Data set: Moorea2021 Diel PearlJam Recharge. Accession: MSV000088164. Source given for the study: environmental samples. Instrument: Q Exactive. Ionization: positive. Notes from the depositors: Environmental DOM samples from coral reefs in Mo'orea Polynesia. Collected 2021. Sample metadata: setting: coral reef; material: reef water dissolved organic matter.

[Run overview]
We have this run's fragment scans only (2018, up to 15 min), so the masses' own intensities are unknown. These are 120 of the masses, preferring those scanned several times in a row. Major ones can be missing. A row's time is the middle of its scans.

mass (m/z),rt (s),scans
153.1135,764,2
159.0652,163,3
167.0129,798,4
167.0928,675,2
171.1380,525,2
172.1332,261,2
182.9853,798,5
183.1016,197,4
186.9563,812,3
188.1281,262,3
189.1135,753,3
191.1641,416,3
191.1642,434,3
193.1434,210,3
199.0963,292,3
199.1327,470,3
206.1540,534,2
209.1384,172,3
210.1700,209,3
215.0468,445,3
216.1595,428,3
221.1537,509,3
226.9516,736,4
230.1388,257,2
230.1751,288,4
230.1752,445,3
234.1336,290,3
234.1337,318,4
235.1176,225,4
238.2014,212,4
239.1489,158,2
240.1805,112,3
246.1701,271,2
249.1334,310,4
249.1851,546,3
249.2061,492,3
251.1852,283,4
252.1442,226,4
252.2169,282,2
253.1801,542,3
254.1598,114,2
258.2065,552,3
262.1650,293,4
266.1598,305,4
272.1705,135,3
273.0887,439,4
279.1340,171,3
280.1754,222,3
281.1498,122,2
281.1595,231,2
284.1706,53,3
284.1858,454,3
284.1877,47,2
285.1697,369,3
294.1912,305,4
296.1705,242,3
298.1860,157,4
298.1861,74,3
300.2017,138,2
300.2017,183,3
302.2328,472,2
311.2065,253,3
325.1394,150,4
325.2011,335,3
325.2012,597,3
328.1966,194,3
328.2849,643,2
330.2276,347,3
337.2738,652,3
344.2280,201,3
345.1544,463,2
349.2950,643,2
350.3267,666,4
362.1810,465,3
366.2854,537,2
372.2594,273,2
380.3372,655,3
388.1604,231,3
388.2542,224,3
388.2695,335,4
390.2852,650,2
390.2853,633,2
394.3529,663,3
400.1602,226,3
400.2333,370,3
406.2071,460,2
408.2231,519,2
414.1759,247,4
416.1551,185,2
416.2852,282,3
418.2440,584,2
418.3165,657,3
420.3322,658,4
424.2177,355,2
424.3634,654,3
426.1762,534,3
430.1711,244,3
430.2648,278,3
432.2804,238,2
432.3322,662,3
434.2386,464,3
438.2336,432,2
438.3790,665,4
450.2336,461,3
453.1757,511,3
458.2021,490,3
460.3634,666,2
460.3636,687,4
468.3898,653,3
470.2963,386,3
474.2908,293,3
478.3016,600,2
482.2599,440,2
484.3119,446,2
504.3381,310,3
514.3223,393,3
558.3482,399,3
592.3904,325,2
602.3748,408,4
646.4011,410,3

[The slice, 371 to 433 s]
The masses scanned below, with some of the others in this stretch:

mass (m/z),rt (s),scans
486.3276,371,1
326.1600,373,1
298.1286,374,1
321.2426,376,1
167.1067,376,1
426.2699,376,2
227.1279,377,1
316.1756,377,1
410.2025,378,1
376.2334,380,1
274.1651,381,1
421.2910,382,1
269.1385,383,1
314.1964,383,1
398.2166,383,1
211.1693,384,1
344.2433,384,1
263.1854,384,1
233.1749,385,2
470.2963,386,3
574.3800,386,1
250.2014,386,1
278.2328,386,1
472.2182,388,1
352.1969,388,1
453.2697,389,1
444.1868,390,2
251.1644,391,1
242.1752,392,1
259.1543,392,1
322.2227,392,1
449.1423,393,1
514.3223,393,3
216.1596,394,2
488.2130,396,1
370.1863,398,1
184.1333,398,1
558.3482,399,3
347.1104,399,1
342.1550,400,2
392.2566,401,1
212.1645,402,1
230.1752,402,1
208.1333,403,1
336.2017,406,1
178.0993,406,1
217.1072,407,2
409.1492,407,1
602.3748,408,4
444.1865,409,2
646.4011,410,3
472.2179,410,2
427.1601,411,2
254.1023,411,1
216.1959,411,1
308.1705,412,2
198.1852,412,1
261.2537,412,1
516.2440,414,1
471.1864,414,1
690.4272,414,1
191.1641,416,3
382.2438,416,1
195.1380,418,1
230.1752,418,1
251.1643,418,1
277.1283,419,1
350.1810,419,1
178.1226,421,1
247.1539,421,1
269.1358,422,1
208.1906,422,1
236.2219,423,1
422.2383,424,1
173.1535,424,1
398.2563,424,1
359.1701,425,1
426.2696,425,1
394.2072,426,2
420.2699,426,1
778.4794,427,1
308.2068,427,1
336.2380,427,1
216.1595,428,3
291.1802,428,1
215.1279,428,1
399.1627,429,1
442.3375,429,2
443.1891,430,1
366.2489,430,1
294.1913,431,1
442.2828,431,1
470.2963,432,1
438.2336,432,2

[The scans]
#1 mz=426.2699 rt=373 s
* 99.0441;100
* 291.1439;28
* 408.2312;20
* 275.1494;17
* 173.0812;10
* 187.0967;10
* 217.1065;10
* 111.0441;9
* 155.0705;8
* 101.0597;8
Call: Likely formula C19H36O9 ([M+NH4]+, ion C19H40NO9+). This scan alone may not settle the call.
Assigned peaks: m/z 99.0441 C5H7O2+ | m/z 101.0597 C5H9O2+ | m/z 111.0441 C6H7O2+ | m/z 155.0705 C8H11O3+ | m/z 173.0812 C8H13O4+ | m/z 187.0967 C9H15O4+ | m/z 217.1065 C10H17O5+

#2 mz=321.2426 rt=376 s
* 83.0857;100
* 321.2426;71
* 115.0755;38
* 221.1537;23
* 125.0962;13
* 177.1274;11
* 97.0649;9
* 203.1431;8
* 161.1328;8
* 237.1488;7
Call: Ion formula C20H33O3+; adduct and structure open.
Assigned peaks: m/z 83.0857 C6H11+ | m/z 97.0649 C6H9O+ | m/z 115.0755 C6H11O2+ | m/z 125.0962 C8H13O+ | m/z 161.1328 C12H17+ | m/z 177.1274 C12H17O+ | m/z 203.1431 C14H19O+ | m/z 221.1537 C14H21O2+ | m/z 237.1488 C14H21O3+ (loss of C6H12) | m/z 321.2426 C20H33O3+ (precursor)

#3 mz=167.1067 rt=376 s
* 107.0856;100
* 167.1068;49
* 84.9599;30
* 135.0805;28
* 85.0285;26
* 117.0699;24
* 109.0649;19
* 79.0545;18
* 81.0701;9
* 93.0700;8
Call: Likely formula C10H14O2 ([M+H]+, ion C10H15O2+).
Ranked candidates for C10H14O2 [M+H]+: methyl 3-cyclohexylprop-2-ynoate, COC(=O)C#CC1CCCCC1, p=0.07 | 3-methoxy-3a,4,5,6,7,7a-hexahydroinden-1-one, COC1=CC(=O)C2CCCCC12, p=0.06 | something else, p=0.87
Assigned peaks: m/z 79.0545 C6H7+ (loss of C4H8O2) | m/z 81.0701 C6H9+ (loss of C4H6O2) | m/z 85.0285 C4H5O2+ (loss of C6H10) | m/z 93.0700 C7H9+ (loss of C3H6O2) | m/z 107.0856 C8H11+ (loss of C2H4O2) | m/z 109.0649 C7H9O+ (loss of C3H6O) | m/z 117.0699 C9H9+ | m/z 135.0805 C9H11O+ (loss of CH4O) | m/z 167.1068 C10H15O2+ (precursor)

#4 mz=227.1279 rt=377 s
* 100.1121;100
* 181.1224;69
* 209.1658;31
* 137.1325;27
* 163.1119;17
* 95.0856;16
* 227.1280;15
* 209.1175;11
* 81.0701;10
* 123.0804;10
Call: Likely formula C12H18O4 ([M+H]+, ion C12H19O4+).
Assigned peaks: m/z 81.0701 C6H9+ | m/z 95.0856 C7H11+ | m/z 123.0804 C8H11O+ | m/z 137.1325 C10H17+ (loss of C2H2O4) | m/z 163.1119 C11H15O+ (loss of CH2O2 + H2O) | m/z 181.1224 C11H17O2+ (loss of CH2O2) | m/z 209.1175 C12H17O3+ (loss of H2O) | m/z 227.1280 C12H19O4+ (precursor)

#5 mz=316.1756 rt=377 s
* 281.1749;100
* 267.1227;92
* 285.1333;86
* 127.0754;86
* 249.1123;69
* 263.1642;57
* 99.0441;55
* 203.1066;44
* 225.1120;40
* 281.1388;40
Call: Tentative composition C15H26NO6+.
Assigned peaks: m/z 99.0441 C5H7O2+ | m/z 127.0754 C7H11O2+ | m/z 203.1066 C13H15O2+ | m/z 225.1120 C12H17O4+ (loss of C3H9NO2) | m/z 249.1123 C14H17O4+ | m/z 267.1227 C14H19O5+ | m/z 281.1388 C15H21O5+ (loss of H2O + NH3) | m/z 285.1333 C14H21O6+ (loss of CH5N)

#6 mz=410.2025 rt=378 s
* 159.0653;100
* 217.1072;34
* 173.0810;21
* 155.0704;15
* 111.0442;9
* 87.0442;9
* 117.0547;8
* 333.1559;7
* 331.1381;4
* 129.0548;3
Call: Likely formula C17H28O10 ([M+NH4]+, ion C17H32NO10+).
Assigned peaks: m/z 87.0442 C4H7O2+ | m/z 111.0442 C6H7O2+ | m/z 117.0547 C5H9O3+ | m/z 155.0704 C8H11O3+ | m/z 159.0653 C7H11O4+ | m/z 173.0810 C8H13O4+ | m/z 217.1072 C10H17O5+ | m/z 333.1559 C15H25O8+ (loss of C2H7NO2)

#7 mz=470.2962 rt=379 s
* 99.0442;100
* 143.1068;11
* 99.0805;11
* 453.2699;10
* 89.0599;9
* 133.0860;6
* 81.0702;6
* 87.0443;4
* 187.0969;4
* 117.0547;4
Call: Likely formula C21H40O10 ([M+NH4]+, ion C21H44NO10+).
Assigned peaks: m/z 81.0702 C6H9+ | m/z 87.0443 C4H7O2+ | m/z 89.0599 C4H9O2+ | m/z 99.0442 C5H7O2+ | m/z 99.0805 C6H11O+ | m/z 133.0860 C6H13O3+ | m/z 143.1068 C8H15O2+ | m/z 453.2699 C21H41O10+ (loss of NH3)

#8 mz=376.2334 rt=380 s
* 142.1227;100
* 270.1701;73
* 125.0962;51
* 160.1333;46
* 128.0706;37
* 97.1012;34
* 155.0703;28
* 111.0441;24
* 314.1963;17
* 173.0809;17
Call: Ion formula C18H34NO7+; adduct and structure open. Class: Fatty Acyls.
Assigned peaks: m/z 97.1012 C7H13+ | m/z 111.0441 C6H7O2+ | m/z 125.0962 C8H13O+ | m/z 128.0706 C6H10NO2+ | m/z 142.1227 C8H16NO+ | m/z 155.0703 C8H11O3+ | m/z 160.1333 C8H18NO2+ | m/z 173.0809 C8H13O4+ | m/z 270.1701 C14H24NO4+ | m/z 314.1963 C16H28NO5+ (loss of C2H6O2)

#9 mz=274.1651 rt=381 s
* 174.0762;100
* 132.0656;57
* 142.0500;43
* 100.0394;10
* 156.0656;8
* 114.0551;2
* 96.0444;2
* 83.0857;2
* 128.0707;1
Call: Tentative composition C13H24NO5+. Class: Carboxylic acids and derivatives.
Assigned peaks: m/z 100.0394 C4H6NO2+ | m/z 132.0656 C5H10NO3+ | m/z 142.0500 C6H8NO3+ | m/z 156.0656 C7H10NO3+ | m/z 174.0762 C7H12NO4+

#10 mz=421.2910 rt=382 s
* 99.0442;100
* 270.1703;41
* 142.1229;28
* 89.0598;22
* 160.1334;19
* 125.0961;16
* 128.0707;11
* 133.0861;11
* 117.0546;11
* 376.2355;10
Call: By mass alone: 160.1334 C8H18NO2+, 142.1229 C8H16NO+, 133.0861 C6H13O3+, 128.0707 C6H10NO2+, 125.0961 C8H13O+, 117.0546 C5H9O3+, 99.0442 C5H7O2+, 89.0598 C4H9O2+. Commonly read as 89.0598 (polyethylene glycol unit), though other structures fit. Candidate ion formulas, none certain: C20H41N2O7+, score 0.22. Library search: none.

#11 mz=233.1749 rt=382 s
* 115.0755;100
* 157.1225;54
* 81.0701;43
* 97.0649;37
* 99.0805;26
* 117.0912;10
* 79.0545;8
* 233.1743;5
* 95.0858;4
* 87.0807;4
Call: Ion formula C12H25O4+; adduct and structure open.
Assigned peaks: m/z 79.0545 C6H7+ | m/z 81.0701 C6H9+ | m/z 95.0858 C7H11+ | m/z 97.0649 C6H9O+ | m/z 99.0805 C6H11O+ | m/z 115.0755 C6H11O2+ | m/z 117.0912 C6H13O2+ | m/z 157.1225 C9H17O2+ (loss of C3H8O2) | m/z 233.1743 C12H25O4+ (precursor)

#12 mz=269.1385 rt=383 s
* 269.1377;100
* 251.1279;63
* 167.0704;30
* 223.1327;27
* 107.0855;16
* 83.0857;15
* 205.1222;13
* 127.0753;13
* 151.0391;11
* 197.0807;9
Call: Ion formula C14H21O5+; adduct and structure open.
Assigned peaks: m/z 83.0857 C6H11+ | m/z 107.0855 C8H11+ | m/z 127.0753 C7H11O2+ | m/z 151.0391 C8H7O3+ | m/z 167.0704 C9H11O3+ | m/z 197.0807 C10H13O4+ (loss of C4H8O) | m/z 205.1222 C13H17O2+ (loss of CH2O2 + H2O) | m/z 223.1327 C13H19O3+ (loss of CH2O2) | m/z 251.1279 C14H19O4+ (loss of H2O) | m/z 269.1377 C14H21O5+ (precursor)

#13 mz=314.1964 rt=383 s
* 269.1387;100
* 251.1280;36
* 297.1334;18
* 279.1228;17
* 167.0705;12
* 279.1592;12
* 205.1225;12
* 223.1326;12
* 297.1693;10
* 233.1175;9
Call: Likely formula C16H24O5 ([M+NH4]+, ion C16H28NO5+).
Assigned peaks: m/z 167.0705 C9H11O3+ | m/z 205.1225 C13H17O2+ | m/z 223.1326 C13H19O3+ (loss of C3H9NO2) | m/z 233.1175 C14H17O3+ | m/z 251.1280 C14H19O4+ | m/z 269.1387 C14H21O5+ (loss of C2H7N) | m/z 279.1592 C16H23O4+ (loss of H2O + NH3) | m/z 297.1693 C16H25O5+ (loss of NH3)

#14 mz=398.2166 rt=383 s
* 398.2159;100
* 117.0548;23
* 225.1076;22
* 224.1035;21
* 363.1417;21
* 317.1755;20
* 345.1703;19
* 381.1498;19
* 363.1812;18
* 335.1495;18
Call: Likely formula C20H28O7 ([M+NH4]+, ion C20H32NO7+). This scan alone may not settle the call.
Assigned peaks: m/z 117.0548 C5H9O3+ | m/z 317.1755 C19H25O4+ | m/z 335.1495 C18H23O6+ | m/z 345.1703 C20H25O5+ (loss of 2 H2O + NH3) | m/z 363.1812 C20H27O6+ (loss of H2O + NH3) | m/z 398.2159 C20H32NO7+ (precursor)

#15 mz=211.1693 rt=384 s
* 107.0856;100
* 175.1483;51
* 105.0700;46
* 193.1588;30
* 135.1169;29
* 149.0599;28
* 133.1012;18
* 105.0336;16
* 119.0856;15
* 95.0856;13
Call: Likely formula C13H22O2 ([M+H]+, ion C13H23O2+).
Assigned peaks: m/z 95.0856 C7H11+ | m/z 105.0700 C8H9+ | m/z 107.0856 C8H11+ | m/z 133.1012 C10H13+ | m/z 135.1169 C10H15+ (loss of C3H8O2) | m/z 175.1483 C13H19+ (loss of 2 H2O) | m/z 193.1588 C13H21O+ (loss of H2O)

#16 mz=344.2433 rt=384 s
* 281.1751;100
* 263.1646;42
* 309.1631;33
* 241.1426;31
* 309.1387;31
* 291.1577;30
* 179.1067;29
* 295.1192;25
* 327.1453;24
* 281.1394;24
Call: Tentative composition C18H34NO5+.
Assigned peaks: m/z 179.1067 C11H15O2+ | m/z 263.1646 C16H23O3+ | m/z 281.1751 C16H25O4+

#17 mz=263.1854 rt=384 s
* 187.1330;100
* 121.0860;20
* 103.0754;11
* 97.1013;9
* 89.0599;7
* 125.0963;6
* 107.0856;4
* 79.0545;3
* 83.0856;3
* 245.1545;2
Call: Likely formula C13H26O5 ([M+H]+, ion C13H27O5+). Class: Fatty Acyls.
Ranked candidates for C13H26O5 [M+H]+: COCCOCCOC(=O)CCCCCCCO (in silico), p=0.17 | something else, p=0.83
Assigned peaks: m/z 89.0599 C4H9O2+ | m/z 97.1013 C7H13+ | m/z 103.0754 C5H11O2+ | m/z 107.0856 C8H11+ | m/z 121.0860 C5H13O3+ | m/z 125.0963 C8H13O+ | m/z 187.1330 C10H19O3+ (loss of C3H8O2)

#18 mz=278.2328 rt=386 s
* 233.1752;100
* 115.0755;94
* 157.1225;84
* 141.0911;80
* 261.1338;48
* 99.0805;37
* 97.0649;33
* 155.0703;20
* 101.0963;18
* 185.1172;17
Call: Likely formula C14H28O4 ([M+NH4]+, ion C14H32NO4+).
Assigned peaks: m/z 97.0649 C6H9O+ | m/z 99.0805 C6H11O+ | m/z 101.0963 C6H13O+ | m/z 115.0755 C6H11O2+ | m/z 141.0911 C8H13O2+ | m/z 233.1752 C12H25O4+ (loss of C2H7N)

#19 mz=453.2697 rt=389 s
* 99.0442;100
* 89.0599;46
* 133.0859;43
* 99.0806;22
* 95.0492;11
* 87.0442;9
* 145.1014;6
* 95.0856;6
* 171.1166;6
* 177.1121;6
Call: Comes out with scan 7, and together they fit one molecule, C21H40O10, as [M+NH4]+ there and [M+H]+ here. That would make the ion C21H41O10+.
Assigned peaks: m/z 87.0442 C4H7O2+ | m/z 89.0599 C4H9O2+ | m/z 95.0492 C6H7O+ | m/z 95.0856 C7H11+ | m/z 99.0442 C5H7O2+ | m/z 99.0806 C6H11O+ | m/z 133.0859 C6H13O3+ | m/z 145.1014 C11H13+ | m/z 171.1166 C13H15+ | m/z 177.1121 C8H17O4+

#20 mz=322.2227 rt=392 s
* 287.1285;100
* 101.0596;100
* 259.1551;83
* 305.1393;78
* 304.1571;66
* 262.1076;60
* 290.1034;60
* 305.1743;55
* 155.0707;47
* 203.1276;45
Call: Tentative composition C15H32NO6+.
Assigned peaks: m/z 101.0596 C5H9O2+ | m/z 155.0707 C8H11O3+ | m/z 203.1276 C10H19O4+ | m/z 259.1551 C13H23O5+

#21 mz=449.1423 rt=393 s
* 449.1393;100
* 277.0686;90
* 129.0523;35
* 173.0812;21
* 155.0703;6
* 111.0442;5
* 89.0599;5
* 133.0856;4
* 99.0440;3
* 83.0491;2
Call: By mass alone: 173.0812 C8H13O4+, 155.0703 C8H11O3+, 111.0442 C6H7O2+, 89.0599 C4H9O2+. Candidate ion formulas, none certain: C20H26NaO10+, score 0.29. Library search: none.

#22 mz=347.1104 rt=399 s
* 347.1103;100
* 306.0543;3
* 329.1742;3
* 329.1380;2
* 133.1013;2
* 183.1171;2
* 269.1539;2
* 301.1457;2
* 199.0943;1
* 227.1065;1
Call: Tentative composition C16H20NaO7+.
Assigned peaks: m/z 133.1013 C10H13+ | m/z 183.1171 C14H15+ | m/z 199.0943 C8H16NaO4+ | m/z 227.1065 C15H15O2+ | m/z 347.1103 C16H20NaO7+ (precursor)

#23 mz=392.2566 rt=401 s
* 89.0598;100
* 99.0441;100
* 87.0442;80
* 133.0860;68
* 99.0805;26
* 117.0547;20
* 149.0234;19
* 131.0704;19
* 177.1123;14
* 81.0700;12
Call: By mass alone: 133.0860 C6H13O3+, 131.0704 C6H11O3+, 117.0547 C5H9O3+, 99.0805 C6H11O+, 99.0441 C5H7O2+, 89.0598 C4H9O2+, 87.0442 C4H7O2+, 81.0700 C6H9+. Commonly read as 133.0860 (polyethylene glycol unit), 89.0598 (polyethylene glycol unit), though other structures fit. Candidate ion formulas, none certain: C19H39NO5P+, score 0.10. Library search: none.

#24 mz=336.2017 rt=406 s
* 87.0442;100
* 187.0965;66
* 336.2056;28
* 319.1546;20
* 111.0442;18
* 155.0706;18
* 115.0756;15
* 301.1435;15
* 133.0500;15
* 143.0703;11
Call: Likely formula C15H26O7 ([M+NH4]+, ion C15H30NO7+).
Assigned peaks: m/z 87.0442 C4H7O2+ | m/z 111.0442 C6H7O2+ | m/z 115.0756 C6H11O2+ | m/z 133.0500 C5H9O4+ | m/z 143.0703 C7H11O3+ | m/z 155.0706 C8H11O3+ | m/z 187.0965 C9H15O4+ | m/z 336.2056 C15H30NO7+ (precursor)

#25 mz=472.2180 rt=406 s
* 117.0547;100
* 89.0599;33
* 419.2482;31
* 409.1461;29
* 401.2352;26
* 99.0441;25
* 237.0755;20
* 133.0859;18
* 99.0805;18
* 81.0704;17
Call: Likely formula C22H30O10 ([M+NH4]+, ion C22H34NO10+).
Assigned peaks: m/z 81.0704 C6H9+ | m/z 89.0599 C4H9O2+ | m/z 99.0441 C5H7O2+ | m/z 99.0805 C6H11O+ | m/z 117.0547 C5H9O3+ | m/z 133.0859 C6H13O3+ | m/z 237.0755 C12H13O5+

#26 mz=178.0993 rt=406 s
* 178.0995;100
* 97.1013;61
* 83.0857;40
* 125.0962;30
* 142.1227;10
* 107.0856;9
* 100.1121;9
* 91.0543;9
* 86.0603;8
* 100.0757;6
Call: Tentatively 8-chlorooctanamide, NC(=O)CCCCCCCCl (C8H16ClNO, [M+H]+). Class: Fatty Acyls.
Ranked candidates for C8H16ClNO [M+H]+: 8-chlorooctanamide, NC(=O)CCCCCCCCl, p=0.64 | something else, p=0.36
Assigned peaks: m/z 83.0857 C6H11+ (loss of C2H6ClNO) | m/z 86.0603 C4H8NO+ (loss of C4H9Cl) | m/z 97.1013 C7H13+ (loss of CH4ClNO) | m/z 100.0757 C5H10NO+ (loss of C3H7Cl) | m/z 100.1121 C6H14N+ (loss of C2H3ClO) | m/z 142.1227 C8H16NO+ (loss of HCl) | m/z 178.0995 C8H17ClNO+ (precursor)

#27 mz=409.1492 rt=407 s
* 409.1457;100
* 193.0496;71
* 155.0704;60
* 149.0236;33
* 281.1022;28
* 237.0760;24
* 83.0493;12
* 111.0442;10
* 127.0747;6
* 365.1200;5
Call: By mass alone: 155.0704 C8H11O3+, 111.0442 C6H7O2+, 83.0493 C5H7O+. No confident formula. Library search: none.

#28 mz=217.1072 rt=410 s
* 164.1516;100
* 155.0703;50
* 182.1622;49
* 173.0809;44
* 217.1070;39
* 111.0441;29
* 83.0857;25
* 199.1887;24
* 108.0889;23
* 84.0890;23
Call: Tentative composition C10H17O5+. This scan alone may not settle the call. Some main peaks are unassigned, so the spectrum may be mixed.

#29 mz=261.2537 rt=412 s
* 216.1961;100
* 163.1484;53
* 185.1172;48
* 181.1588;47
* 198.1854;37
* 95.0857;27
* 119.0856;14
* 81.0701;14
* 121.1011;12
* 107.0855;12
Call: Neutral losses: C2H7N to 216.1961. No confident formula. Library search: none.

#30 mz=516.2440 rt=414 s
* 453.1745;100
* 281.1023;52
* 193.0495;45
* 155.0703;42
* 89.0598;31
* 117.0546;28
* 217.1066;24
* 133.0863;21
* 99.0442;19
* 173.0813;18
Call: Likely formula C24H34O11 ([M+NH4]+, ion C24H38NO11+).
Assigned peaks: m/z 89.0598 C4H9O2+ | m/z 99.0442 C5H7O2+ | m/z 117.0546 C5H9O3+ | m/z 133.0863 C6H13O3+ | m/z 155.0703 C8H11O3+ | m/z 173.0813 C8H13O4+ | m/z 193.0495 C10H9O4+ | m/z 217.1066 C10H17O5+ | m/z 281.1023 C14H17O6+ | m/z 453.1745 C22H29O10+

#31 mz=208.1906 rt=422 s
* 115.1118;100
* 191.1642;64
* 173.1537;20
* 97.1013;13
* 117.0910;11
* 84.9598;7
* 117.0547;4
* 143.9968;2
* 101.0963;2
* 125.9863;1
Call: Likely formula C10H22O3 ([M+NH4]+, ion C10H26NO3+). Class: Organooxygen compounds.
Ranked candidates for C10H22O3 [M+NH4]+: 1-(1-butoxypropan-2-yloxy)propan-2-ol, CCCCOCC(C)OCC(C)O, p=0.14 | something else, p=0.86
Assigned peaks: m/z 97.1013 C7H13+ | m/z 115.1118 C7H15O+ | m/z 173.1537 C10H21O2+ (loss of H2O + NH3) | m/z 191.1642 C10H23O3+ (loss of NH3)

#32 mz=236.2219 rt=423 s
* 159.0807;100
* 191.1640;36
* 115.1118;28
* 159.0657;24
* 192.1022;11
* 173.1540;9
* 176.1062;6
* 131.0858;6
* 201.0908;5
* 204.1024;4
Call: Neutral losses: C2H7N to 191.1640. No confident formula. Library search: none.

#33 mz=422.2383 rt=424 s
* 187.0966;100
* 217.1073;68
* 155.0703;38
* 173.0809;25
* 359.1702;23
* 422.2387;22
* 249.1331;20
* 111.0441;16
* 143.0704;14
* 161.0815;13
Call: Likely formula C19H32O9 ([M+NH4]+, ion C19H36NO9+). This scan alone may not settle the call.
Assigned peaks: m/z 111.0441 C6H7O2+ | m/z 143.0704 C7H11O3+ | m/z 155.0703 C8H11O3+ | m/z 161.0815 C7H13O4+ | m/z 173.0809 C8H13O4+ | m/z 187.0966 C9H15O4+ | m/z 217.1073 C10H17O5+ | m/z 249.1331 C11H21O6+ | m/z 359.1702 C17H27O8+ | m/z 422.2387 C19H36NO9+ (precursor)

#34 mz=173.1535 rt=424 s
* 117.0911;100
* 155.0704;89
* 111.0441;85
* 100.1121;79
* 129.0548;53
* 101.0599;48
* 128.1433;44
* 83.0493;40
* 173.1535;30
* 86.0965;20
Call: Neutral losses: C4H8 to 117.0911. By mass alone: 128.1433 C8H18N+, 117.0911 C6H13O2+, 101.0599 C5H9O2+, 100.1121 C6H14N+. No confident formula. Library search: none.

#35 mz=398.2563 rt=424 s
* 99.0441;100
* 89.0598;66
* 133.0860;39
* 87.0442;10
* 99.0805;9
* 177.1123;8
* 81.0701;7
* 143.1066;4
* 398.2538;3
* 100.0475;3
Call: By mass alone: 133.0860 C6H13O3+, 99.0805 C6H11O+, 99.0441 C5H7O2+, 89.0598 C4H9O2+, 87.0442 C4H7O2+, 81.0701 C6H9+. Commonly read as 133.0860 (polyethylene glycol unit), 89.0598 (polyethylene glycol unit), though other structures fit. No confident formula. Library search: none.

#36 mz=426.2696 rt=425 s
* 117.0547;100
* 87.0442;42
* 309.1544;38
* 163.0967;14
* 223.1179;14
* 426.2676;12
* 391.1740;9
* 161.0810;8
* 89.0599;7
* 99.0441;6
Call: Likely formula C19H36O9 ([M+NH4]+, ion C19H40NO9+).
Assigned peaks: m/z 87.0442 C4H7O2+ | m/z 89.0599 C4H9O2+ | m/z 99.0441 C5H7O2+ | m/z 117.0547 C5H9O3+ | m/z 161.0810 C7H13O4+ | m/z 163.0967 C7H15O4+ | m/z 223.1179 C9H19O6+ | m/z 309.1544 C13H25O8+ | m/z 426.2676 C19H40NO9+ (precursor)

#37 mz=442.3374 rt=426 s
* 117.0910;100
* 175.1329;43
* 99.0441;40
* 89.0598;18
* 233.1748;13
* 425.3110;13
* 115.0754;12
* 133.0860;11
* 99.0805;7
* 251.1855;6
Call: [M+NH4]+ of C21H44O8, probably PPG (7), CC(O)COC(C)COC(C)COC(C)COC(C)COC(C)COC(C)CO. Class: Organooxygen compounds.
Ranked candidates for C21H44O8 [M+NH4]+: PPG (7), CC(O)COC(C)COC(C)COC(C)COC(C)COC(C)COC(C)CO, p=0.73 | CC(O)COCC(C)OCC(C)OCC(C)OCC(C)OCC(C)OCC(C)O, p=0.04 | something else, p=0.23
Assigned peaks: m/z 89.0598 C4H9O2+ from *COC(C)CO | m/z 99.0441 C5H7O2+ | m/z 99.0805 C6H11O+ | m/z 115.0754 C6H11O2+ | m/z 117.0910 C6H13O2+ | m/z 133.0860 C6H13O3+ | m/z 175.1329 C9H19O3+ | m/z 233.1748 C12H25O4+ | m/z 251.1855 C12H27O5+ | m/z 425.3110 C21H45O8+ (loss of NH3)

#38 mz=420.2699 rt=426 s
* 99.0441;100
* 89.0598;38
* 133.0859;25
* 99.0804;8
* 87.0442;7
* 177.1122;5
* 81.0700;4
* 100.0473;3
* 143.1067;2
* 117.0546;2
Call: By mass alone: 133.0859 C6H13O3+, 99.0804 C6H11O+, 99.0441 C5H7O2+, 89.0598 C4H9O2+, 87.0442 C4H7O2+. Commonly read as 133.0859 (polyethylene glycol unit), 89.0598 (polyethylene glycol unit), though other structures fit. Candidate ion formulas, none certain: C19H38N3O7+, score 0.17. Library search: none.

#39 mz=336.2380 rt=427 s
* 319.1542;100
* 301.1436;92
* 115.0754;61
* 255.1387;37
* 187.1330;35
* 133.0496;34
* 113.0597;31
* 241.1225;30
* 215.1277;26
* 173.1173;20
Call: Tentative composition C16H34NO6+. This scan alone may not settle the call. Some main peaks are unassigned, so the spectrum may be mixed.

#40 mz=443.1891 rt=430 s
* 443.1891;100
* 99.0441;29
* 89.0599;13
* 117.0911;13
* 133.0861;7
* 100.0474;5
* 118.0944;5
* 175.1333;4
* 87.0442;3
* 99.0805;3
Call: Tentative composition C19H32NaO10+. This scan alone may not settle the call.
Assigned peaks: m/z 87.0442 C4H7O2+ | m/z 89.0599 C4H9O2+ | m/z 99.0441 C5H7O2+ | m/z 99.0805 C6H11O+ | m/z 117.0911 C6H13O2+ | m/z 133.0861 C6H13O3+ | m/z 175.1333 C9H19O3+ | m/z 443.1891 C19H32NaO10+ (precursor)

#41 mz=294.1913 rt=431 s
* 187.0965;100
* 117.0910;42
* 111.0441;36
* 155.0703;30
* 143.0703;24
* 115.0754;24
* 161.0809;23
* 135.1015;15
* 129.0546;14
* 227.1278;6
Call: Likely formula C13H24O6 ([M+NH4]+, ion C13H28NO6+).
Assigned peaks: m/z 111.0441 C6H7O2+ | m/z 115.0754 C6H11O2+ | m/z 117.0910 C6H13O2+ | m/z 129.0546 C6H9O3+ | m/z 135.1015 C6H15O3+ | m/z 143.0703 C7H11O3+ | m/z 155.0703 C8H11O3+ | m/z 161.0809 C7H13O4+ | m/z 227.1278 C12H19O4+

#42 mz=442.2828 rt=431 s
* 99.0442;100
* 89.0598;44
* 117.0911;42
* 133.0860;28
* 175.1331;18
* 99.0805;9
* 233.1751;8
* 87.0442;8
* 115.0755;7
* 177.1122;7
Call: By mass alone: 133.0860 C6H13O3+, 117.0911 C6H13O2+, 115.0755 C6H11O2+, 99.0805 C6H11O+, 99.0442 C5H7O2+, 89.0598 C4H9O2+, 87.0442 C4H7O2+. Commonly read as 133.0860 (polyethylene glycol unit), 89.0598 (polyethylene glycol unit), though other structures fit. Candidate ion formulas, none certain: C20H44NO7S+, score 0.09. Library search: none.

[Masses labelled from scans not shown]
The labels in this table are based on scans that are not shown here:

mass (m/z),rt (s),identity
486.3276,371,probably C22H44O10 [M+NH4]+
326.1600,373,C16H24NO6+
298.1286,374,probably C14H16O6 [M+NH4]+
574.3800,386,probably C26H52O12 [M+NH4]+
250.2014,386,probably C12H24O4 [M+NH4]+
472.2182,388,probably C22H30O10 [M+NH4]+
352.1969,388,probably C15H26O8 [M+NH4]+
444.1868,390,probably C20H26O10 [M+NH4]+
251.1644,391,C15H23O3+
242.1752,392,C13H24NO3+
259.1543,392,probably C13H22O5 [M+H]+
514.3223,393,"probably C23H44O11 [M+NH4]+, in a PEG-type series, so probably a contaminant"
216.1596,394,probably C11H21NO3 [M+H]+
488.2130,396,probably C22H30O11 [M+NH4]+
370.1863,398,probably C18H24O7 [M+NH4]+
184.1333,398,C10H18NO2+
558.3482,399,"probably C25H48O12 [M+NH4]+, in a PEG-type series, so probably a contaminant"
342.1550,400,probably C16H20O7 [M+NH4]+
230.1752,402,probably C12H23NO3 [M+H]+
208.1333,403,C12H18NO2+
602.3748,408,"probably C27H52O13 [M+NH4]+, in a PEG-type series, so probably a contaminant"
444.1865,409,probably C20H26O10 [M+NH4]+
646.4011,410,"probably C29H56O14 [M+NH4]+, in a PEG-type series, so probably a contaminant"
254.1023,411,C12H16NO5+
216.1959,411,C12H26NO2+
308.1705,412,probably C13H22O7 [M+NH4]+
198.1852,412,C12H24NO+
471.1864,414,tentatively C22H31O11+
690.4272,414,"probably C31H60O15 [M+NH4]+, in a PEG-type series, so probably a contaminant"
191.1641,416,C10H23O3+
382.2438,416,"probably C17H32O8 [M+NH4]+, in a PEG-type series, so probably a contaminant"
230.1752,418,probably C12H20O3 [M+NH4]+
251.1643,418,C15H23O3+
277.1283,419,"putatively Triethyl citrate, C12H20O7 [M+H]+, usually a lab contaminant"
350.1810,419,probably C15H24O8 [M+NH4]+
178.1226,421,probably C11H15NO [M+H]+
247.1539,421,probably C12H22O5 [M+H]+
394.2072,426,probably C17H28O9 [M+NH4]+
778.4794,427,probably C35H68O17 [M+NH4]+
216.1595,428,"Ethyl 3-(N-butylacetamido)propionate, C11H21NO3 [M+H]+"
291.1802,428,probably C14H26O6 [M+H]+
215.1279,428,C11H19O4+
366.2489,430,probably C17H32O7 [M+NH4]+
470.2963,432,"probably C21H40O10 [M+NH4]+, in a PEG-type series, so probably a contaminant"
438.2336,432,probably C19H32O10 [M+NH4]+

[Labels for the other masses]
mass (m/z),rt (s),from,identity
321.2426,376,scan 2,C20H33O3+
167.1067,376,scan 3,probably C10H14O2 [M+H]+
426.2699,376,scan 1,"probably C19H36O9 [M+NH4]+, in a PEG-type series, so probably a contaminant"
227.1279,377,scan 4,probably C12H18O4 [M+H]+
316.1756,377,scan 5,tentatively C15H26NO6+
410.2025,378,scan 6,probably C17H28O10 [M+NH4]+
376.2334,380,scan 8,C18H34NO7+
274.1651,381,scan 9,tentatively C13H24NO5+
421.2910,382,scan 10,unlabelled
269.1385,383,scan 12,C14H21O5+
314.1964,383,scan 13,probably C16H24O5 [M+NH4]+
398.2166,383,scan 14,probably C20H28O7 [M+NH4]+
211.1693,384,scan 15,probably C13H22O2 [M+H]+
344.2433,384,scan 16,tentatively C18H34NO5+
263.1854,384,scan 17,probably C13H26O5 [M+H]+
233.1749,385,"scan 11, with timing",probably [M+H]+ of the molecule that gives 250.2014 (C12H24O4)
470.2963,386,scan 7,"probably C21H40O10 [M+NH4]+, in a PEG-type series, so probably a contaminant"
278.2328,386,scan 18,probably C14H28O4 [M+NH4]+
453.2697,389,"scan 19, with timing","probably [M+H]+ of the molecule that gives 470.2963 (C21H40O10), in a PEG-type series, so probably a contaminant"
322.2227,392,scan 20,tentatively C15H32NO6+
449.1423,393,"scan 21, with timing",probably [M+Na]+ of the molecule that gives 444.1868 (C20H26O10)
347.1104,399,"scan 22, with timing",probably [M+Na]+ of the molecule that gives 342.1550 (C16H20O7)
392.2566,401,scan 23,unlabelled
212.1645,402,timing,probably [M+H-H2O]+ of the molecule that gives 230.1752 (C12H23NO3)
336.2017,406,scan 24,probably C15H26O7 [M+NH4]+
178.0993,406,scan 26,"tentatively 8-chlorooctanamide, C8H16ClNO [M+H]+"
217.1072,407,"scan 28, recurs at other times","tentatively C10H17O5+ (the spectrum may be mixed) (perhaps background, or a peak's tail)"
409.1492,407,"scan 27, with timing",probably [M+H-H2O]+ of the molecule that gives 444.1865 (C20H26O10)
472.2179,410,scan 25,probably C22H30O10 [M+NH4]+
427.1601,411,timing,probably [M+H]+ of the molecule that gives 444.1865 (C20H26O10)
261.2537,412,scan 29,unlabelled
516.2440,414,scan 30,probably C24H34O11 [M+NH4]+
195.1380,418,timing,probably [M+H-H2O]+ of the molecule that gives 230.1752 (C12H20O3)
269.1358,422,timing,probably [M+Na]+ of the molecule that gives 247.1539 (C12H22O5)
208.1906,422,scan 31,probably C10H22O3 [M+NH4]+
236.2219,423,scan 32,unlabelled
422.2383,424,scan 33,probably C19H32O9 [M+NH4]+
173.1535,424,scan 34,unlabelled
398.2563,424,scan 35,unlabelled
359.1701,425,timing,probably [M+H-H2O]+ of the molecule that gives 394.2072 (C17H28O9)
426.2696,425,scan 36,"probably C19H36O9 [M+NH4]+, in a PEG-type series, so probably a contaminant"
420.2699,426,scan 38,unlabelled
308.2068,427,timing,probably [M+NH4]+ of the molecule that gives 291.1802 (C14H26O6)
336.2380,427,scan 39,tentatively C16H34NO6+ (the spectrum may be mixed)
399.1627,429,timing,probably [M+Na]+ of the molecule that gives 394.2072 (C17H28O9)
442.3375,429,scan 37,"likely PPG (7), C21H44O8 [M+NH4]+, usually a lab contaminant"
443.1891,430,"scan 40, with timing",probably [M+Na]+ of the molecule that gives 438.2336 (C19H32O10)
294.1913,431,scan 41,probably C13H24O6 [M+NH4]+
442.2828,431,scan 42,unlabelled

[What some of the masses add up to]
- At 386 s, 2 masses probably come from one molecule, C21H40O10, in a PEG-type series, so probably a contaminant: 470.2963 [M+NH4]+ and 453.2697 [M+H]+.
- At 386 s, 2 masses probably come from one molecule, C12H24O4: 250.2014 [M+NH4]+ and 233.1749 [M+H]+.
- At 390 s, 2 masses probably come from one molecule, C20H26O10: 444.1868 [M+NH4]+ and 449.1423 [M+Na]+.
- At 400 s, 2 masses probably come from one molecule, C16H20O7: 342.1550 [M+NH4]+ and 347.1104 [M+Na]+.
- At 402 s, 2 masses probably come from one molecule, C12H23NO3: 230.1752 [M+H]+ and 212.1645 [M+H-H2O]+.
- At 409 s, 3 masses probably come from one molecule, C20H26O10: 444.1865 [M+NH4]+, 427.1601 [M+H]+ and 409.1492 [M+H-H2O]+.
- At 418 s, 2 masses probably come from one molecule, C12H20O3: 230.1752 [M+NH4]+ and 195.1380 [M+H-H2O]+.
- At 421 s, 2 masses probably come from one molecule, C12H22O5: 247.1539 [M+H]+ and 269.1358 [M+Na]+.
- At 426 s, 3 masses probably come from one molecule, C17H28O9: 394.2072 [M+NH4]+, 399.1627 [M+Na]+ and 359.1701 [M+H-H2O]+.
- At 428 s, 2 masses probably come from one molecule, C14H26O6: 291.1802 [M+H]+ and 308.2068 [M+NH4]+.
- At 432 s, 2 masses probably come from one molecule, C19H32O10: 438.2336 [M+NH4]+ and 443.1891 [M+Na]+.